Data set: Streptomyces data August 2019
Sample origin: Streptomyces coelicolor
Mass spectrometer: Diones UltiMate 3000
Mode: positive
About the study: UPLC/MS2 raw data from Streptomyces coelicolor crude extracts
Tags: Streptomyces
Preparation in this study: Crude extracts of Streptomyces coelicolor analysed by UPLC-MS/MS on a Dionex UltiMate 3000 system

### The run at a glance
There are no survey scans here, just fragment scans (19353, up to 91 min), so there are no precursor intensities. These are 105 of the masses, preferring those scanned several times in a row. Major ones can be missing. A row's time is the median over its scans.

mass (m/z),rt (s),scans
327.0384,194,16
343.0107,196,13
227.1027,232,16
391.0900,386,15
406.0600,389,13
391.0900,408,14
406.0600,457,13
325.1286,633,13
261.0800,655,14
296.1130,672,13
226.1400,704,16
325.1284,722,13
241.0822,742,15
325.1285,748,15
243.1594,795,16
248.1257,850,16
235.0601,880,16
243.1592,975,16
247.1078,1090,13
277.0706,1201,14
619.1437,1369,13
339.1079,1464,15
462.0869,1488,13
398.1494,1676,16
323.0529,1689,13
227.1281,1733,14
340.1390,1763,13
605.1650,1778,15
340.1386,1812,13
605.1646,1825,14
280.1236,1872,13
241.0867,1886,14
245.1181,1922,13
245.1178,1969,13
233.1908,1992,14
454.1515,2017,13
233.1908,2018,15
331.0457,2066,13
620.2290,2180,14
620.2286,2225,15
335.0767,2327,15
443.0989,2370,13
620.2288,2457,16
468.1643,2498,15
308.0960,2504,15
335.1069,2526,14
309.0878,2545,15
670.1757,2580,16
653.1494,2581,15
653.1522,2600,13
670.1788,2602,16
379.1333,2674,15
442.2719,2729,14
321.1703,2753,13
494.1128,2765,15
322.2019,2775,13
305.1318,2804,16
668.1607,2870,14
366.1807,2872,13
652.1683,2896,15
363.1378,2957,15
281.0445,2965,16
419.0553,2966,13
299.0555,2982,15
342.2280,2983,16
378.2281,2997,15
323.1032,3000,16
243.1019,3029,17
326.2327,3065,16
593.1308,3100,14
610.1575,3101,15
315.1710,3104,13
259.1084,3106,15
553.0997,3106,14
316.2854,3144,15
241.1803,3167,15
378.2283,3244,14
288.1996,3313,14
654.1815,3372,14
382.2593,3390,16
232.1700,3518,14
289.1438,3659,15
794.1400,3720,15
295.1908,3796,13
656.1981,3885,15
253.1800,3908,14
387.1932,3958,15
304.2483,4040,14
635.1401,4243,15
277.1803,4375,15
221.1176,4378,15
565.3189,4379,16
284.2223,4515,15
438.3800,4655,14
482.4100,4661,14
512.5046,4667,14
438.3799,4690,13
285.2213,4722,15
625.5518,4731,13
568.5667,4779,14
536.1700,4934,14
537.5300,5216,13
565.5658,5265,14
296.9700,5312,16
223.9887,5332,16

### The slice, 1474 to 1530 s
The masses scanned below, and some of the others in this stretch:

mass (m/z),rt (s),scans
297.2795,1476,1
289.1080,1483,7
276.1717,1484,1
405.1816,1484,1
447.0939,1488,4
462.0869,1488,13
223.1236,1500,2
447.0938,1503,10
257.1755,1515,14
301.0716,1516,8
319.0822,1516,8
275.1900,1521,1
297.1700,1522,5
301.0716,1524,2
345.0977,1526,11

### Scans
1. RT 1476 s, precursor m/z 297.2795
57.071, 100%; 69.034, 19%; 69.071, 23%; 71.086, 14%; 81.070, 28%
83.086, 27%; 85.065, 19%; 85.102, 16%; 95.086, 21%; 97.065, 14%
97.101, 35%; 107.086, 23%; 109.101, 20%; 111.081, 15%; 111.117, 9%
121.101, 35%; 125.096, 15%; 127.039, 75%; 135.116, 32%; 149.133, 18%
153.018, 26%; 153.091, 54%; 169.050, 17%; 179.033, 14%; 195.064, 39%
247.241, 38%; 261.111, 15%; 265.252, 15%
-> Tentative composition C19H37O2+. Confidence 0.86. Class: Fatty Acyls.
Peaks: 57.071 C4H9+; 69.034 C4H5O+; 69.071 C5H9+; 71.086 C5H11+; 81.070 C6H9+; 83.086 C6H11+; 85.065 C5H9O+; 85.102 C6H13+; 95.086 C7H11+; 97.065 C6H9O+; 97.101 C7H13+; 107.086 C8H11+; 109.101 C8H13+ (C11H24O2 lost); 111.081 C7H11O+ (C12H26O lost); 111.117 C8H15+ (C11H22O2 lost); 121.101 C9H13+; 125.096 C8H13O+ (C11H24O lost); 135.116 C10H15+; 149.133 C11H17+; 247.241 C18H31+; 265.252 C18H33O+ (CH4O lost)

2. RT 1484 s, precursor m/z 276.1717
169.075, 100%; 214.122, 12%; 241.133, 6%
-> Candidate ion formulas, none certain: C15H22N3O2+ 0.23. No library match.

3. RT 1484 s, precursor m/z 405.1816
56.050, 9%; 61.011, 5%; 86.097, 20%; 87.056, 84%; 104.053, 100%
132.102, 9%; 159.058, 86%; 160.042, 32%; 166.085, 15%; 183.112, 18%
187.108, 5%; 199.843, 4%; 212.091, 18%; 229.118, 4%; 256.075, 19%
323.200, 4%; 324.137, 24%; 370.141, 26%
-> Ion C16H29N4O6S+, likely [M+H]+ of C16H28N4O6S; structure open. Confidence 1.00. Class: Polypeptides.
Possible structures for C16H28N4O6S [M+H]+ (probability): CSCCC(NC=O)C(=O)NC(CC(N)=O)C(=O)NC(CC(C)C)C(=O)O (in silico), p=9%; CCC(C)C(NC(=O)C(CC(N)=O)NC(=O)C(CCSC)NC=O)C(=O)O (in silico), p=3%; something else, p=88%
Peaks: 56.050 C3H6N+; 61.011 C2H5S+; 86.097 C5H12N+; 87.056 C3H7N2O+; 104.053 C4H10NS+; 132.102 C6H14NO2+; 159.058 C6H11N2OS+; 160.042 C6H10NO2S+; 166.085 C9H12NO2+; 183.112 C9H15N2O2+; 187.108 C8H15N2O3+; 212.091 C10H14NO4+ (C6H15N3O2S lost); 229.118 C10H17N2O4+ (C6H12N2O2S lost); 256.075 C10H14N3O3S+ (C6H15NO3 lost); 324.137 C15H22N3O3S+; 370.141 C16H24N3O5S+ (H2O + NH3 lost)

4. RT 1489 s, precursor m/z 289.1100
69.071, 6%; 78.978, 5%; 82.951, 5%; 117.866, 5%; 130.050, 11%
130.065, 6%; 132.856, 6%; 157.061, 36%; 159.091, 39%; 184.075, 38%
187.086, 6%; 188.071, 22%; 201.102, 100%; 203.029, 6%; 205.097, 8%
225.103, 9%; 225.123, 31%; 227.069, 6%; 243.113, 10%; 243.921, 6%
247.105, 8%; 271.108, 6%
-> Low-mass fragments fit 159.091 C10H11N2+, 130.065 C9H8N+, 130.050 C5H8NO3+. Commonly read as 159.091 (tryptophan immonium), though other structures fit. No confident formula. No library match.

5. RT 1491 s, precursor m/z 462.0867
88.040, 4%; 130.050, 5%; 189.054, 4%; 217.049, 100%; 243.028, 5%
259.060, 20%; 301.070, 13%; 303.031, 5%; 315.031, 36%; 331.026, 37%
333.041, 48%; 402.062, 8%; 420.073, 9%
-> Tentative composition C21H20NO9S+. Confidence 0.57.
Peaks: 88.040 C3H6NO2+; 130.050 C5H8NO3+; 189.054 C11H9O3+; 217.049 C12H9O4+; 243.028 C13H7O5+; 259.060 C14H11O5+; 301.070 C16H13O6+ (C5H7NO3S lost); 303.031 C15H11O5S+ (C6H9NO4 lost); 315.031 C16H11O5S+ (C5H9NO4 lost); 331.026 C16H11O6S+ (C5H9NO3 lost); 333.041 C16H13O6S+ (C5H7NO3 lost); 402.062 C19H16NO7S+ (C2H4O2 lost); 420.073 C19H18NO8S+ (C2H2O lost)

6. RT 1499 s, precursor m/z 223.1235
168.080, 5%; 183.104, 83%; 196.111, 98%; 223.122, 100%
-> Ion C15H15N2+, likely [M+H]+ of C15H14N2; structure open. Confidence 0.99.
Peaks: 168.080 C12H10N+ (C3H5N lost); 183.104 C13H13N+•; 196.111 C14H14N+ (HCN lost); 223.122 C15H15N2+ (precursor)

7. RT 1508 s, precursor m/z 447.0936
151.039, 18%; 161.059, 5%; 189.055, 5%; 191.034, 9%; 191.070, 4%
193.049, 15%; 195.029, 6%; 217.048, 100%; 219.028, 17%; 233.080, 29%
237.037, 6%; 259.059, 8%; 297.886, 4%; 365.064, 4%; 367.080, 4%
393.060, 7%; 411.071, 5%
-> Tentative composition C21H19O11+. Confidence 0.51.
Peaks: 151.039 C8H7O3+; 161.059 C10H9O2+; 189.055 C11H9O3+; 191.034 C10H7O4+; 191.070 C11H11O3+; 193.049 C10H9O4+; 195.029 C9H7O5+; 217.048 C12H9O4+; 219.028 C11H7O5+; 233.080 C13H13O4+; 259.059 C14H11O5+ (C7H8O6 lost); 365.064 C20H13O7+; 367.080 C20H15O7+ (CH4O4 lost); 393.060 C21H13O8+ (3 H2O lost); 411.071 C21H15O9+ (2 H2O lost)

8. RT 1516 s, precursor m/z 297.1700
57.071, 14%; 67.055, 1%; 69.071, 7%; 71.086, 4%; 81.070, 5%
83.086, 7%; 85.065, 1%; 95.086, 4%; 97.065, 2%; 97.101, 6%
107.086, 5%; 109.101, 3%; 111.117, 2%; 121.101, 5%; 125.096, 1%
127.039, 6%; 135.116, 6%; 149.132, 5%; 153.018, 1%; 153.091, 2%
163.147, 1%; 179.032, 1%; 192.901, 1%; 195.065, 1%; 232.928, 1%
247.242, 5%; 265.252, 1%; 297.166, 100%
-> Mass differences fit C6H10O5 to 135.116. Candidate ion formulas, none certain: C16H25O5+ 0.75. If right, neutral C16H24O5, [M+H]+. Under C16H25O5+: peaks explained: 195.065 C10H11O4+, 163.147 C12H19+, 153.091 C9H13O2+, 153.018 C7H5O4+, 149.132 C11H17+, 135.116 C10H15+, 127.039 C6H7O3+, 125.096 C8H13O+, 121.101 C9H13+, 111.117 C8H15+, 109.101 C8H13+, 107.086 C8H11+, 97.101 C7H13+, 97.065 C6H9O+, 95.086 C7H11+, 85.065 C5H9O+, 83.086 C6H11+, 81.070 C6H9+, 71.086 C5H11+, 69.071 C5H9+, 67.055 C5H7+, 57.071 C4H9+. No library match.

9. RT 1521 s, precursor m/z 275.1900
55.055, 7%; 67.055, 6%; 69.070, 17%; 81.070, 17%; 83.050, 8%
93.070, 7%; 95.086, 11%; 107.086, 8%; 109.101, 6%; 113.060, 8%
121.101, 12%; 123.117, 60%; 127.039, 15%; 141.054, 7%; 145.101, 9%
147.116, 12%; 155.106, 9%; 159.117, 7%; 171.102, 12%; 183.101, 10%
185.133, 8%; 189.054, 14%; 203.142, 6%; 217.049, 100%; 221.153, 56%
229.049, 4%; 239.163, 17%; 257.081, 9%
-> Low-mass fragments fit 123.117 C9H15+, 109.101 C8H13+, 95.086 C7H11+, 83.050 C5H7O+, 81.070 C6H9+, 69.070 C5H9+, 55.055 C4H7+. No confident formula. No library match.

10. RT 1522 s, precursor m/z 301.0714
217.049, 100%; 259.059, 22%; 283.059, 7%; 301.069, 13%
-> Composition C16H13O6+; not identified further. Confidence 1.00.
Peaks: 217.049 C12H9O4+ (C4H4O2 lost); 259.059 C14H11O5+ (C2H2O lost); 283.059 C16H11O5+ (H2O lost); 301.069 C16H13O6+ (precursor)

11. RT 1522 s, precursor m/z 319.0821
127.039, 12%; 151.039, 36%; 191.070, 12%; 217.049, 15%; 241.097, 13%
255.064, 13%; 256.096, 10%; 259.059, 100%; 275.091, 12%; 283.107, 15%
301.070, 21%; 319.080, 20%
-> [M+H]+ of C16H14O7. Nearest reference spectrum Octoketide 4b, c1c(O)cc2c(c1C)C(=O)CC(O)(Cc1cc(=O)cc(O)o1)O2; the fit is partial, so an isomer is as likely.
Peaks: 127.039 C6H7O3+ (C10H8O4 lost); 151.039 C8H7O3+ (C8H8O4 lost); 191.070 C11H11O3+ (C5H4O4 lost); 217.049 C12H9O4+ (C4H6O3 lost); 259.059 C14H11O5+ (C2H4O2 lost); 301.070 C16H13O6+ (H2O lost); 319.080 C16H15O7+ (precursor)

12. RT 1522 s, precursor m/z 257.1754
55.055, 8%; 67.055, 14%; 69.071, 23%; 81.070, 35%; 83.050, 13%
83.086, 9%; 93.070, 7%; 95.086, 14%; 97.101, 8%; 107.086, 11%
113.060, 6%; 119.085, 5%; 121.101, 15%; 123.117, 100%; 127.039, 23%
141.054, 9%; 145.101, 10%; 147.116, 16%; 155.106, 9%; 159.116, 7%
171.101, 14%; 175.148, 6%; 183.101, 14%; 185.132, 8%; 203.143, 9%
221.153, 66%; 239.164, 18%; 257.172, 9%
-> Composition C14H25O4+; not identified further. Confidence 1.00.
Peaks: 55.055 C4H7+; 67.055 C5H7+ (C9H18O4 lost); 69.071 C5H9+ (C9H16O4 lost); 81.070 C6H9+ (C8H16O4 lost); 83.050 C5H7O+ (C9H18O3 lost); 83.086 C6H11+ (C8H14O4 lost); 93.070 C7H9+ (C7H16O4 lost); 95.086 C7H11+ (C7H14O4 lost); 97.101 C7H13+ (C7H12O4 lost); 107.086 C8H11+ (C6H14O4 lost); 113.060 C6H9O2+ (C8H16O2 lost); 119.085 C9H11+; 121.101 C9H13+ (C5H12O4 lost); 123.117 C9H15+ (C5H10O4 lost); 127.039 C6H7O3+ (C8H18O lost); 141.054 C7H9O3+ (C7H16O lost); 145.101 C11H13+; 147.116 C11H15+; 155.106 C9H15O2+ (C5H10O2 lost); 159.116 C12H15+; 171.101 C9H15O3+ (C5H10O lost); 175.148 C13H19+; 183.101 C10H15O3+ (C4H10O lost); 185.132 C14H17+; 203.143 C14H19O+ (3 H2O lost); 221.153 C14H21O2+ (2 H2O lost); 239.164 C14H23O3+ (H2O lost); 257.172 C14H25O4+ (precursor)

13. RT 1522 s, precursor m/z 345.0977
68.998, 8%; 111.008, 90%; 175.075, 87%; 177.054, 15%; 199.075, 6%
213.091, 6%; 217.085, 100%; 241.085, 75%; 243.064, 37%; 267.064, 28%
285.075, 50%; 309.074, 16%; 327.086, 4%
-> Composition C18H17O7+; not identified further. Confidence 0.98.
Peaks: 68.998 C3HO2+; 111.008 C5H3O3+; 175.075 C11H11O2+ (C7H6O5 lost); 177.054 C10H9O3+ (C8H8O4 lost); 199.075 C13H11O2+ (C5H6O5 lost); 213.091 C14H13O2+ (C4H4O5 lost); 217.085 C13H13O3+ (C5H4O4 lost); 241.085 C15H13O3+ (C3H4O4 lost); 243.064 C14H11O4+ (C4H6O3 lost); 267.064 C16H11O4+ (C2H6O3 lost); 285.075 C16H13O5+ (C2H4O2 lost); 309.074 C18H13O5+ (2 H2O lost); 327.086 C18H15O6+ (H2O lost)

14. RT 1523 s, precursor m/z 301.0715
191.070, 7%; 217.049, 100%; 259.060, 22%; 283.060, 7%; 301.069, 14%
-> Composition C16H13O6+; not identified further. Confidence 1.00.
Peaks: 217.049 C12H9O4+ (C4H4O2 lost); 259.060 C14H11O5+ (C2H2O lost); 283.060 C16H11O5+ (H2O lost); 301.069 C16H13O6+ (precursor)

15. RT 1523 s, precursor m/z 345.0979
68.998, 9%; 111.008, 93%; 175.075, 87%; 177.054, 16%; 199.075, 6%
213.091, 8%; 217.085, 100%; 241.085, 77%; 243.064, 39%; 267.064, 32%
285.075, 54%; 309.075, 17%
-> Composition C18H17O7+; not identified further. Confidence 0.98.
Peaks: 68.998 C3HO2+; 111.008 C5H3O3+; 175.075 C11H11O2+ (C7H6O5 lost); 177.054 C10H9O3+ (C8H8O4 lost); 199.075 C13H11O2+ (C5H6O5 lost); 213.091 C14H13O2+ (C4H4O5 lost); 217.085 C13H13O3+ (C5H4O4 lost); 241.085 C15H13O3+ (C3H4O4 lost); 243.064 C14H11O4+ (C4H6O3 lost); 267.064 C16H11O4+ (C2H6O3 lost); 285.075 C16H13O5+ (C2H4O2 lost); 309.075 C18H13O5+ (2 H2O lost)

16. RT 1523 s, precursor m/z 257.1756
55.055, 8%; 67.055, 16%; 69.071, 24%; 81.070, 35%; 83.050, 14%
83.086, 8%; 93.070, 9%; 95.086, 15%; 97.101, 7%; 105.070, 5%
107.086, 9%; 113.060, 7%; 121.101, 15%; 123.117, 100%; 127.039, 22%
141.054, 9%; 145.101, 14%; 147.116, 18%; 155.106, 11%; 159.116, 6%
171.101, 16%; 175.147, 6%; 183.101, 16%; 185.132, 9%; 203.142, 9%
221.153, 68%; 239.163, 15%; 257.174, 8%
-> Composition C14H25O4+; not identified further. Confidence 1.00.
Peaks: 67.055 C5H7+ (C9H18O4 lost); 69.071 C5H9+ (C9H16O4 lost); 81.070 C6H9+ (C8H16O4 lost); 83.050 C5H7O+ (C9H18O3 lost); 83.086 C6H11+ (C8H14O4 lost); 93.070 C7H9+ (C7H16O4 lost); 95.086 C7H11+ (C7H14O4 lost); 97.101 C7H13+ (C7H12O4 lost); 105.070 C8H9+; 107.086 C8H11+ (C6H14O4 lost); 113.060 C6H9O2+ (C8H16O2 lost); 121.101 C9H13+ (C5H12O4 lost); 123.117 C9H15+ (C5H10O4 lost); 127.039 C6H7O3+ (C8H18O lost); 141.054 C7H9O3+ (C7H16O lost); 145.101 C11H13+; 147.116 C11H15+; 155.106 C9H15O2+ (C5H10O2 lost); 159.116 C12H15+; 171.101 C9H15O3+ (C5H10O lost); 175.147 C13H19+; 183.101 C10H15O3+ (C4H10O lost); 185.132 C14H17+; 203.142 C14H19O+ (3 H2O lost); 221.153 C14H21O2+ (2 H2O lost); 239.163 C14H23O3+ (H2O lost); 257.174 C14H25O4+ (precursor)

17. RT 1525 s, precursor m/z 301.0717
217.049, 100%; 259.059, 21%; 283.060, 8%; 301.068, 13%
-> Composition C16H13O6+; not identified further. Confidence 1.00.
Peaks: 217.049 C12H9O4+ (C4H4O2 lost); 259.059 C14H11O5+ (C2H2O lost); 283.060 C16H11O5+ (H2O lost); 301.068 C16H13O6+ (precursor)

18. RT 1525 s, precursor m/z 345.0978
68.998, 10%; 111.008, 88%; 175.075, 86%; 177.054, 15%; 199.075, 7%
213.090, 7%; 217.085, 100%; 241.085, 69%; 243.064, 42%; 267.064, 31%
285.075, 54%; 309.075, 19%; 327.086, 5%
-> Composition C18H17O7+; not identified further. Confidence 0.98.
Peaks: 68.998 C3HO2+; 111.008 C5H3O3+; 175.075 C11H11O2+ (C7H6O5 lost); 177.054 C10H9O3+ (C8H8O4 lost); 199.075 C13H11O2+ (C5H6O5 lost); 213.090 C14H13O2+ (C4H4O5 lost); 217.085 C13H13O3+ (C5H4O4 lost); 241.085 C15H13O3+ (C3H4O4 lost); 243.064 C14H11O4+ (C4H6O3 lost); 267.064 C16H11O4+ (C2H6O3 lost); 285.075 C16H13O5+ (C2H4O2 lost); 309.075 C18H13O5+ (2 H2O lost); 327.086 C18H15O6+ (H2O lost)

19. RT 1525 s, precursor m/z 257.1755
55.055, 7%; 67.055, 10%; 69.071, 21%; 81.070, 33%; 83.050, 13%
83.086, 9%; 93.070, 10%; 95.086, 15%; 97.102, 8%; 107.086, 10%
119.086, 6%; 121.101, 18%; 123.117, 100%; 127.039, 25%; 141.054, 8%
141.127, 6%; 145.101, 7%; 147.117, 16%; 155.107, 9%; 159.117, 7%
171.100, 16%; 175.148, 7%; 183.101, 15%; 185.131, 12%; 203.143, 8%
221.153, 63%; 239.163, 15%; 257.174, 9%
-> Composition C14H25O4+; not identified further. Confidence 1.00.
Peaks: 55.055 C4H7+; 67.055 C5H7+ (C9H18O4 lost); 69.071 C5H9+ (C9H16O4 lost); 81.070 C6H9+ (C8H16O4 lost); 83.050 C5H7O+ (C9H18O3 lost); 83.086 C6H11+ (C8H14O4 lost); 93.070 C7H9+ (C7H16O4 lost); 95.086 C7H11+ (C7H14O4 lost); 97.102 C7H13+ (C7H12O4 lost); 107.086 C8H11+ (C6H14O4 lost); 119.086 C9H11+; 121.101 C9H13+ (C5H12O4 lost); 123.117 C9H15+ (C5H10O4 lost); 127.039 C6H7O3+ (C8H18O lost); 141.054 C7H9O3+ (C7H16O lost); 141.127 C9H17O+ (C5H8O3 lost); 145.101 C11H13+; 147.117 C11H15+; 155.107 C9H15O2+ (C5H10O2 lost); 159.117 C12H15+; 171.100 C9H15O3+ (C5H10O lost); 175.148 C13H19+; 183.101 C10H15O3+ (C4H10O lost); 185.131 C14H17+; 203.143 C14H19O+ (3 H2O lost); 221.153 C14H21O2+ (2 H2O lost); 239.163 C14H23O3+ (H2O lost); 257.174 C14H25O4+ (precursor)

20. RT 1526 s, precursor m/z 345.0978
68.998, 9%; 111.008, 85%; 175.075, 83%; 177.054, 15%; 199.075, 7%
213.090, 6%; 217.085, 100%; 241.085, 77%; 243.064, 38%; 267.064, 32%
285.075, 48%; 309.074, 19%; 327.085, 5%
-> Composition C18H17O7+; not identified further. Confidence 0.98.
Peaks: 68.998 C3HO2+; 111.008 C5H3O3+; 175.075 C11H11O2+ (C7H6O5 lost); 177.054 C10H9O3+ (C8H8O4 lost); 199.075 C13H11O2+ (C5H6O5 lost); 213.090 C14H13O2+ (C4H4O5 lost); 217.085 C13H13O3+ (C5H4O4 lost); 241.085 C15H13O3+ (C3H4O4 lost); 243.064 C14H11O4+ (C4H6O3 lost); 267.064 C16H11O4+ (C2H6O3 lost); 285.075 C16H13O5+ (C2H4O2 lost); 309.074 C18H13O5+ (2 H2O lost); 327.085 C18H15O6+ (H2O lost)

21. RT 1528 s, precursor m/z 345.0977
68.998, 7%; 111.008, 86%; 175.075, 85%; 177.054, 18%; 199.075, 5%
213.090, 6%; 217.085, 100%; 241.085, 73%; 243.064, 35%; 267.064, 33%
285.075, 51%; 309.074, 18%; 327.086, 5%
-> Composition C18H17O7+; not identified further. Confidence 0.98.
Peaks: 68.998 C3HO2+; 111.008 C5H3O3+; 175.075 C11H11O2+ (C7H6O5 lost); 177.054 C10H9O3+ (C8H8O4 lost); 199.075 C13H11O2+ (C5H6O5 lost); 213.090 C14H13O2+ (C4H4O5 lost); 217.085 C13H13O3+ (C5H4O4 lost); 241.085 C15H13O3+ (C3H4O4 lost); 243.064 C14H11O4+ (C4H6O3 lost); 267.064 C16H11O4+ (C2H6O3 lost); 285.075 C16H13O5+ (C2H4O2 lost); 309.074 C18H13O5+ (2 H2O lost); 327.086 C18H15O6+ (H2O lost)

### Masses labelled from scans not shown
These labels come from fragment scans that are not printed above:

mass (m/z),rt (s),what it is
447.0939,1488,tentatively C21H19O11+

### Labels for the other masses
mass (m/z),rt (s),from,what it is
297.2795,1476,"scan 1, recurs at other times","tentatively C19H37O2+ (perhaps background, or a peak's tail)"
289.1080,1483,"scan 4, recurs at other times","unknown (perhaps background, or a peak's tail)"
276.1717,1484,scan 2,unknown
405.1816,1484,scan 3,probably C16H28N4O6S [M+H]+
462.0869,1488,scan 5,tentatively C21H20NO9S+
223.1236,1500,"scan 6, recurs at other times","probably C15H14N2 [M+H]+ (perhaps background, or a peak's tail)"
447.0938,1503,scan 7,tentatively C21H19O11+
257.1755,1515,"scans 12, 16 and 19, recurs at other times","C14H25O4+ (perhaps background, or a peak's tail)"
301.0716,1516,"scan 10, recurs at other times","C16H13O6+ (perhaps background, or a peak's tail)"
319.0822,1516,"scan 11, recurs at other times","tentatively Octoketide 4b or an isomer, C16H14O7 [M+H]+ (perhaps background, or a peak's tail)"
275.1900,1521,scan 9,unknown
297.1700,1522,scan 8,unknown
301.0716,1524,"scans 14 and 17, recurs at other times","C16H13O6+ (perhaps background, or a peak's tail)"
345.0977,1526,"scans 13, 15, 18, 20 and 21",C18H17O7+